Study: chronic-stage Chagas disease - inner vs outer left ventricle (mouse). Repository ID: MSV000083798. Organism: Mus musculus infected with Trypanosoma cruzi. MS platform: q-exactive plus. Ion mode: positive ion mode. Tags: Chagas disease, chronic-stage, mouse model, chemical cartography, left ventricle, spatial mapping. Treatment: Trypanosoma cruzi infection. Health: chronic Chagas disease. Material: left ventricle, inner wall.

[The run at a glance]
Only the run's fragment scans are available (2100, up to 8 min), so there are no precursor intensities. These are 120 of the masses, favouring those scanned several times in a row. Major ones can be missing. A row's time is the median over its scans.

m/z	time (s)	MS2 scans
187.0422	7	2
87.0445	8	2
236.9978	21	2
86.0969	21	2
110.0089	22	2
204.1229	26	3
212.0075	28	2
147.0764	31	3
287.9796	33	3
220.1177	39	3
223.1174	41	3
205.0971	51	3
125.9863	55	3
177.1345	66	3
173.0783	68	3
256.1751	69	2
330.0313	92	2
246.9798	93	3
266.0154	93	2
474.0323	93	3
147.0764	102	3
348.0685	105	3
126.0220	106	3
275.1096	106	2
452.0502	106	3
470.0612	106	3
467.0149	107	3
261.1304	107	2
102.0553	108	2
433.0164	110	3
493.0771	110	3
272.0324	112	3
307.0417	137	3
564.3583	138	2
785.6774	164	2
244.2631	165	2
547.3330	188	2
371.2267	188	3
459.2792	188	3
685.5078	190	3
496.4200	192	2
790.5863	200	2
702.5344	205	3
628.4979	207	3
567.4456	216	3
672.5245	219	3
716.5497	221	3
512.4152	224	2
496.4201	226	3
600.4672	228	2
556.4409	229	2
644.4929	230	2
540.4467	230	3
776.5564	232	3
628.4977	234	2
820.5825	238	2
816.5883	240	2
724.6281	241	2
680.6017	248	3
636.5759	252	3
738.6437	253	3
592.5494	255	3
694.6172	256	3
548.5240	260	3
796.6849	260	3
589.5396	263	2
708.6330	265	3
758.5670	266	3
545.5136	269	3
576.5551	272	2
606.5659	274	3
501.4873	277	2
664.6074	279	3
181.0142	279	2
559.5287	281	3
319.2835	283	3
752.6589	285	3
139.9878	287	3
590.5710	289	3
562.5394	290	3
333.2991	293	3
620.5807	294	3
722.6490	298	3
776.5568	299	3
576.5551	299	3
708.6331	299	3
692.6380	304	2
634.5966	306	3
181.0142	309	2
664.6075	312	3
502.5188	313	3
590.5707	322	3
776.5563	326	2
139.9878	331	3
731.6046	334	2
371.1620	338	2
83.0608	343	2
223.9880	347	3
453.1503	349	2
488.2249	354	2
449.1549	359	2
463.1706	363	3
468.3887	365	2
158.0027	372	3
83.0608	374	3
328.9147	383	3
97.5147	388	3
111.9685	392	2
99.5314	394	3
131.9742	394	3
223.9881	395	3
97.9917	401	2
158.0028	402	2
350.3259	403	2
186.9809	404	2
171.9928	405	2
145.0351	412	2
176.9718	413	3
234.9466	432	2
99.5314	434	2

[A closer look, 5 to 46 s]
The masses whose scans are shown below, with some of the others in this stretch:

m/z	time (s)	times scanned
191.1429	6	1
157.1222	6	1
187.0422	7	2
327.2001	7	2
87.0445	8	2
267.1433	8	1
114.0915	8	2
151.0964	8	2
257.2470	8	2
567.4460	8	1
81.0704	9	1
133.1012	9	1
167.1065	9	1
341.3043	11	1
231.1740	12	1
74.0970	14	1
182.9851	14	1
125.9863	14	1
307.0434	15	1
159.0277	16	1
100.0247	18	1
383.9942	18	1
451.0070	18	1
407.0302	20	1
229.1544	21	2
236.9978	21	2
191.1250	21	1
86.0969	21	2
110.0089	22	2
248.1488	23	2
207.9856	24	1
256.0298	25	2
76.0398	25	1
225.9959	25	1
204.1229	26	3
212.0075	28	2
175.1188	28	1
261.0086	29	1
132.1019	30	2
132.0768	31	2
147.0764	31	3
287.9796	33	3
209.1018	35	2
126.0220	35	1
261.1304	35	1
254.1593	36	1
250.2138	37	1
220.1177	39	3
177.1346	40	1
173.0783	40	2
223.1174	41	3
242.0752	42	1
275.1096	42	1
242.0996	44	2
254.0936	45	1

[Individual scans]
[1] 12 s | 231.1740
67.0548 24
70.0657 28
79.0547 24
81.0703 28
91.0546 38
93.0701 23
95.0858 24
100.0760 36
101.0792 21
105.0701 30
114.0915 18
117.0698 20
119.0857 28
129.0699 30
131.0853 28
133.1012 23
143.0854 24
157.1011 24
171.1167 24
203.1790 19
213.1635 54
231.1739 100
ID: Neutral losses: H2O to 213.1635, CO to 203.1790. Small ions: 171.1167 C13H15+, 157.1011 C12H13+, 143.0854 C11H11+, 131.0853 C10H11+, 129.0699 C10H9+, 119.0857 C9H11+, 117.0698 C9H9+, 105.0701 C8H9+, 95.0858 C7H11+, 93.0701 C7H9+, 91.0546 C7H7+, 81.0703 C6H9+, 79.0547 C6H7+, 67.0548 C5H7+.

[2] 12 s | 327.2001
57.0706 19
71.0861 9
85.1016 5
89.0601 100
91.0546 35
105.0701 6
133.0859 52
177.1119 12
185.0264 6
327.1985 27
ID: [M+H]+ of C14H30O8; probably heptaethylene glycol, OCCOCCOCCOCCOCCOCCOCCO or a near isomer.
Peak assignments:
  57.0706 = C4H9+
  71.0861 = C5H11+
  85.1016 = C6H13+
  89.0601 = C4H9O2+
  91.0546 = C7H7+
  105.0701 = C8H9+
  327.1985 = C14H31O8+ (precursor)
Candidates for C14H30O8 [M+H]+, with the chance of each:
  heptaethylene glycol, OCCOCCOCCOCCOCCOCCOCCO 0.42
  none of these 0.58

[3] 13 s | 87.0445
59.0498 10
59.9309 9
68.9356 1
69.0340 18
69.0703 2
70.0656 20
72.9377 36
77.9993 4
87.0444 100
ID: Neutral losses: H2O to 69.0340, CO to 59.0498. Small ions: 69.0340 C4H5O+, 59.0498 C3H7O+.

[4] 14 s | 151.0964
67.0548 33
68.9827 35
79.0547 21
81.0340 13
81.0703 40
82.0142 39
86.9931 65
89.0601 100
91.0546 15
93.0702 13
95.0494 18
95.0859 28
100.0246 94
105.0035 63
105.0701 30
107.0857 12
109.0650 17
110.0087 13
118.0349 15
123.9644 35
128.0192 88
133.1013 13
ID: [M+H]+ of C6H14O4; a weak lead is Triethylene glycol, OCCOCCOCCO or something close to it. Some main peaks are unassigned, so the spectrum may be mixed.

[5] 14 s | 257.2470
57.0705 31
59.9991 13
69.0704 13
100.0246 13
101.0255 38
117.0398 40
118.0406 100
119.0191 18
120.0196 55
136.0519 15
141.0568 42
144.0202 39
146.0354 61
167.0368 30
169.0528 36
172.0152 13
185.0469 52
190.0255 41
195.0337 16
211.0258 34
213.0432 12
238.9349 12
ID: Tentative composition C16H33O2+.

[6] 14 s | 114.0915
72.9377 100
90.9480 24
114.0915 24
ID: Tentative composition C6H12NO+. Some main peaks are unassigned, so the spectrum may be mixed.

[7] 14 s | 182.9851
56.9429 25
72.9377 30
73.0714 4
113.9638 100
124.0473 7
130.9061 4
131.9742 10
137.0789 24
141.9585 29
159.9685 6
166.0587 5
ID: Likely inorganic or metal-containing ion.

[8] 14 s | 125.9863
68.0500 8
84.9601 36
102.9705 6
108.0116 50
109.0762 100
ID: No confident match or formula.

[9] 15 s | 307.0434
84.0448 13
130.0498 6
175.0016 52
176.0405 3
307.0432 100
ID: Neutral losses: C5H8O4 to 175.0016. Tentative formulas, best first: C8H12N4O7P+, score 0.53. The first would be C8H11N4O7P as [M+H]+. Under C8H12N4O7P+: assigned ions: 130.0498 C5H8NO3+, 84.0448 C4H6NO+.

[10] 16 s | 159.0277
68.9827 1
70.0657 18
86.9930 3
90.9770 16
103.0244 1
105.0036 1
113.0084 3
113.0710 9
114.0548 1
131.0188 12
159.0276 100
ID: Tentative composition C5H4N4NaO+. Another ion of the same compound would help confirm this.

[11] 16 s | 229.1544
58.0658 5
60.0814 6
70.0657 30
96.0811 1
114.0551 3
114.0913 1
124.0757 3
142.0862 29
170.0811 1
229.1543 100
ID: [M]+ of C11H21N2O3, probably Tmap, CC(C(=O)N1CCCC1C(=O)[O-])[N+](C)(C)C.
Peak assignments:
  58.0658 = C3H8N+
  60.0814 = C3H10N+ protonated trimethylamine
  70.0657 = C4H8N+ pyrrolinium (proline/pyrrolidine immonium)
  96.0811 = C6H10N+
  114.0551 = C5H8NO2+
  114.0913 = C6H12NO+
  124.0757 = C7H10NO+
  142.0862 = C7H12NO2+
  170.0811 = C8H12NO3+
  229.1543 = C11H21N2O3+ (precursor)
Candidates for C11H20N2O3 [M]+, with the chance of each:
  Tmap, CC(C(=O)N1CCCC1C(=O)[O-])[N+](C)(C)C 0.70
  none of these 0.30

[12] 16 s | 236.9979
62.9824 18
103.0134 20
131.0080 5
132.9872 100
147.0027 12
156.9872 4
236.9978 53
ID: Tentative formulas, best first: C7H10O5PS+, score 0.38; C8H10ClO4S+, score 0.10.

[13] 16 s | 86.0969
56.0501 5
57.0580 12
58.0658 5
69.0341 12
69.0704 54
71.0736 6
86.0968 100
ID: C5H12N+; most likely C5H11N as [M+H]+. No structure assigned.
Peak assignments:
  56.0501 = C3H6N+
  58.0658 = C3H8N+
  69.0704 = C5H9+
  86.0968 = C5H12N+ (precursor)
Candidates for C5H11N [M+H]+, with the chance of each:
  pentan-2-imine, CCCC(C)=N 0.15
  Piperidine, C1CCNCC1 0.10
  none of these 0.75

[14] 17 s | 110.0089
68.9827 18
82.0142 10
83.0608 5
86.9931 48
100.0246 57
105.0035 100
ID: Reads as magnesium adduct ion (MgC3H4NO2+).

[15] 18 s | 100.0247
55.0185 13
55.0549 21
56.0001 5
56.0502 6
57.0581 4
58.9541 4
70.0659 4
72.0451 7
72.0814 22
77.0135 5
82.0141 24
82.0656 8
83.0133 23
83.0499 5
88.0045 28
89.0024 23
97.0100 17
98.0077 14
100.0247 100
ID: Neutral losses: H2O to 82.0141.

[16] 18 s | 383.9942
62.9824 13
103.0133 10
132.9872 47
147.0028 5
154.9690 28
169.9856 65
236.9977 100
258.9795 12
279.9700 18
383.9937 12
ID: Likely inorganic or metal-containing ion.

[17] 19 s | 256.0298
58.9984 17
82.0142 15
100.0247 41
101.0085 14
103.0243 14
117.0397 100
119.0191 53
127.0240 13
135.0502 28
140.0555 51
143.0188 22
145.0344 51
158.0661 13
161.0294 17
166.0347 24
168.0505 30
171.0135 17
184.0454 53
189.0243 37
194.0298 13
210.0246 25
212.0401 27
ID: Neutral losses: CO2 to 212.0401, CH2O2 to 210.0246.

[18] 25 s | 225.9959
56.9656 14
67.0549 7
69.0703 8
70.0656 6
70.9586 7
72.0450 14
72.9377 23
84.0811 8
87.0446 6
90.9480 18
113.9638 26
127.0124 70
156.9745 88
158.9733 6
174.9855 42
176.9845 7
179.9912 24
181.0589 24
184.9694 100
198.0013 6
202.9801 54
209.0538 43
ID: Neutral losses: CH2O2 to 179.9912.

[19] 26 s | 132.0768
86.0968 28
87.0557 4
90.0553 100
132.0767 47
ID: [M+H]+ of C4H9N3O2, probably Creatine, CN(CC(=O)O)C(=N)N.
Peak assignments:
  87.0557 = C3H7N2O+
  90.0553 = C3H8NO2+
  132.0767 = C4H10N3O2+ (precursor)
Candidates for C4H9N3O2 [M+H]+, with the chance of each:
  Creatine, CN(CC(=O)O)C(=N)N 0.89
  none of these 0.11

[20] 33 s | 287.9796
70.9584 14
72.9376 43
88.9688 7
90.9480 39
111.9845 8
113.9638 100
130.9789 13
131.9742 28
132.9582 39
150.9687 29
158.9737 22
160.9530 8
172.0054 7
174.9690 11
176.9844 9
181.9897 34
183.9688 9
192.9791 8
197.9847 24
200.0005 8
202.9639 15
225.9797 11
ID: Likely inorganic or metal-containing ion.

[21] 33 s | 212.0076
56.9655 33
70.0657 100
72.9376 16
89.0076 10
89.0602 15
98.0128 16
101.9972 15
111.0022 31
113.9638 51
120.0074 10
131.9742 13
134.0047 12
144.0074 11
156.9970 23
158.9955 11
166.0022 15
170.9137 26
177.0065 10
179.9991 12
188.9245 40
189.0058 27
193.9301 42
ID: Neutral losses: CH2O2 to 166.0022.

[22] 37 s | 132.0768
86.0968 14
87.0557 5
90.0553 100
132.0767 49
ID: [M+H]+ of C4H9N3O2, probably Creatine, CN(CC(=O)O)C(=N)N. Likely class: Carboxylic acids and derivatives.
Peak assignments:
  87.0557 = C3H7N2O+
  90.0553 = C3H8NO2+
  132.0767 = C4H10N3O2+ (precursor)
Candidates for C4H9N3O2 [M+H]+, with the chance of each:
  Creatine, CN(CC(=O)O)C(=N)N 0.88
  none of these 0.12

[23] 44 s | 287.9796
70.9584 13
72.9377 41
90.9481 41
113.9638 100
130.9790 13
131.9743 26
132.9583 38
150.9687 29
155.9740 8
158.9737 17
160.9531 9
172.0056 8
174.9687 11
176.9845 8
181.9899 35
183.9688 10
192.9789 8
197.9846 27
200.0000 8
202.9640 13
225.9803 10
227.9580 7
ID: Likely inorganic or metal-containing ion.

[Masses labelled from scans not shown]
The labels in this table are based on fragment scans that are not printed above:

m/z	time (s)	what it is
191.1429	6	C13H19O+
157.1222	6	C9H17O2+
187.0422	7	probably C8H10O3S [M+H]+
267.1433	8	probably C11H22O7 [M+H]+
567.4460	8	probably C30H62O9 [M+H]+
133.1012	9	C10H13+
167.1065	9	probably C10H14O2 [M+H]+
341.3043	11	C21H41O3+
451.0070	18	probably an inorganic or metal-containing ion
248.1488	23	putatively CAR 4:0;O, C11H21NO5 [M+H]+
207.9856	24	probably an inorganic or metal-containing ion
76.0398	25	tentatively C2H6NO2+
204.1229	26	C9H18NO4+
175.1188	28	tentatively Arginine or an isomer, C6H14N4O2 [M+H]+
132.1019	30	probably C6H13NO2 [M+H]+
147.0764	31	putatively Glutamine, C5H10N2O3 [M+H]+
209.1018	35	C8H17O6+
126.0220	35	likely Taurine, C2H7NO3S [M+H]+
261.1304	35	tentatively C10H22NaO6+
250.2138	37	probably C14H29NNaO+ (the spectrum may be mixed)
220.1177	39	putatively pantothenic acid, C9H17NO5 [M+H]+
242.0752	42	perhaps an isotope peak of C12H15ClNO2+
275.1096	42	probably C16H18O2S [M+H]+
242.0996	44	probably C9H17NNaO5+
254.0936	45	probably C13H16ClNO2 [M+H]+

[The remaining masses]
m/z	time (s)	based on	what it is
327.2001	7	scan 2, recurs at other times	likely heptaethylene glycol or an isomer, C14H30O8 [M+H]+, usually a lab contaminant (perhaps background, or a peak's tail)
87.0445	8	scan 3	unlabelled
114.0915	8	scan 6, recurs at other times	tentatively C6H12NO+ (the spectrum may be mixed) (perhaps background, or a peak's tail)
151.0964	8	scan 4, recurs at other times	tentatively Triethylene glycol or an isomer, C6H14O4 [M+H]+ (the spectrum may be mixed), usually a lab contaminant (perhaps background, or a peak's tail)
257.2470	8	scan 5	tentatively C16H33O2+
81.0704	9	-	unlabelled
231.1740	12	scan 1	unlabelled
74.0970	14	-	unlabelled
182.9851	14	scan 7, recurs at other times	probably an inorganic or metal-containing ion (perhaps background, or a peak's tail)
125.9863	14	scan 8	unlabelled
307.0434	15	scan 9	unlabelled
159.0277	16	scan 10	tentatively C5H4N4NaO+
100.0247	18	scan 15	unlabelled
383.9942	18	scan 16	probably an inorganic or metal-containing ion
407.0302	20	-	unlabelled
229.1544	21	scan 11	likely Tmap, C11H21N2O3 [M]+
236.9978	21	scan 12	unlabelled
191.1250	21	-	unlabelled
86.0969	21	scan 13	probably C5H11N [M+H]+
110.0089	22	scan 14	probably a magnesium adduct ion
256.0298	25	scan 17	unlabelled
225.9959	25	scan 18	unlabelled
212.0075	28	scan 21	unlabelled
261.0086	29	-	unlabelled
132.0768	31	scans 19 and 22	likely Creatine, C4H9N3O2 [M+H]+
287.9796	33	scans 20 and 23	probably an inorganic or metal-containing ion
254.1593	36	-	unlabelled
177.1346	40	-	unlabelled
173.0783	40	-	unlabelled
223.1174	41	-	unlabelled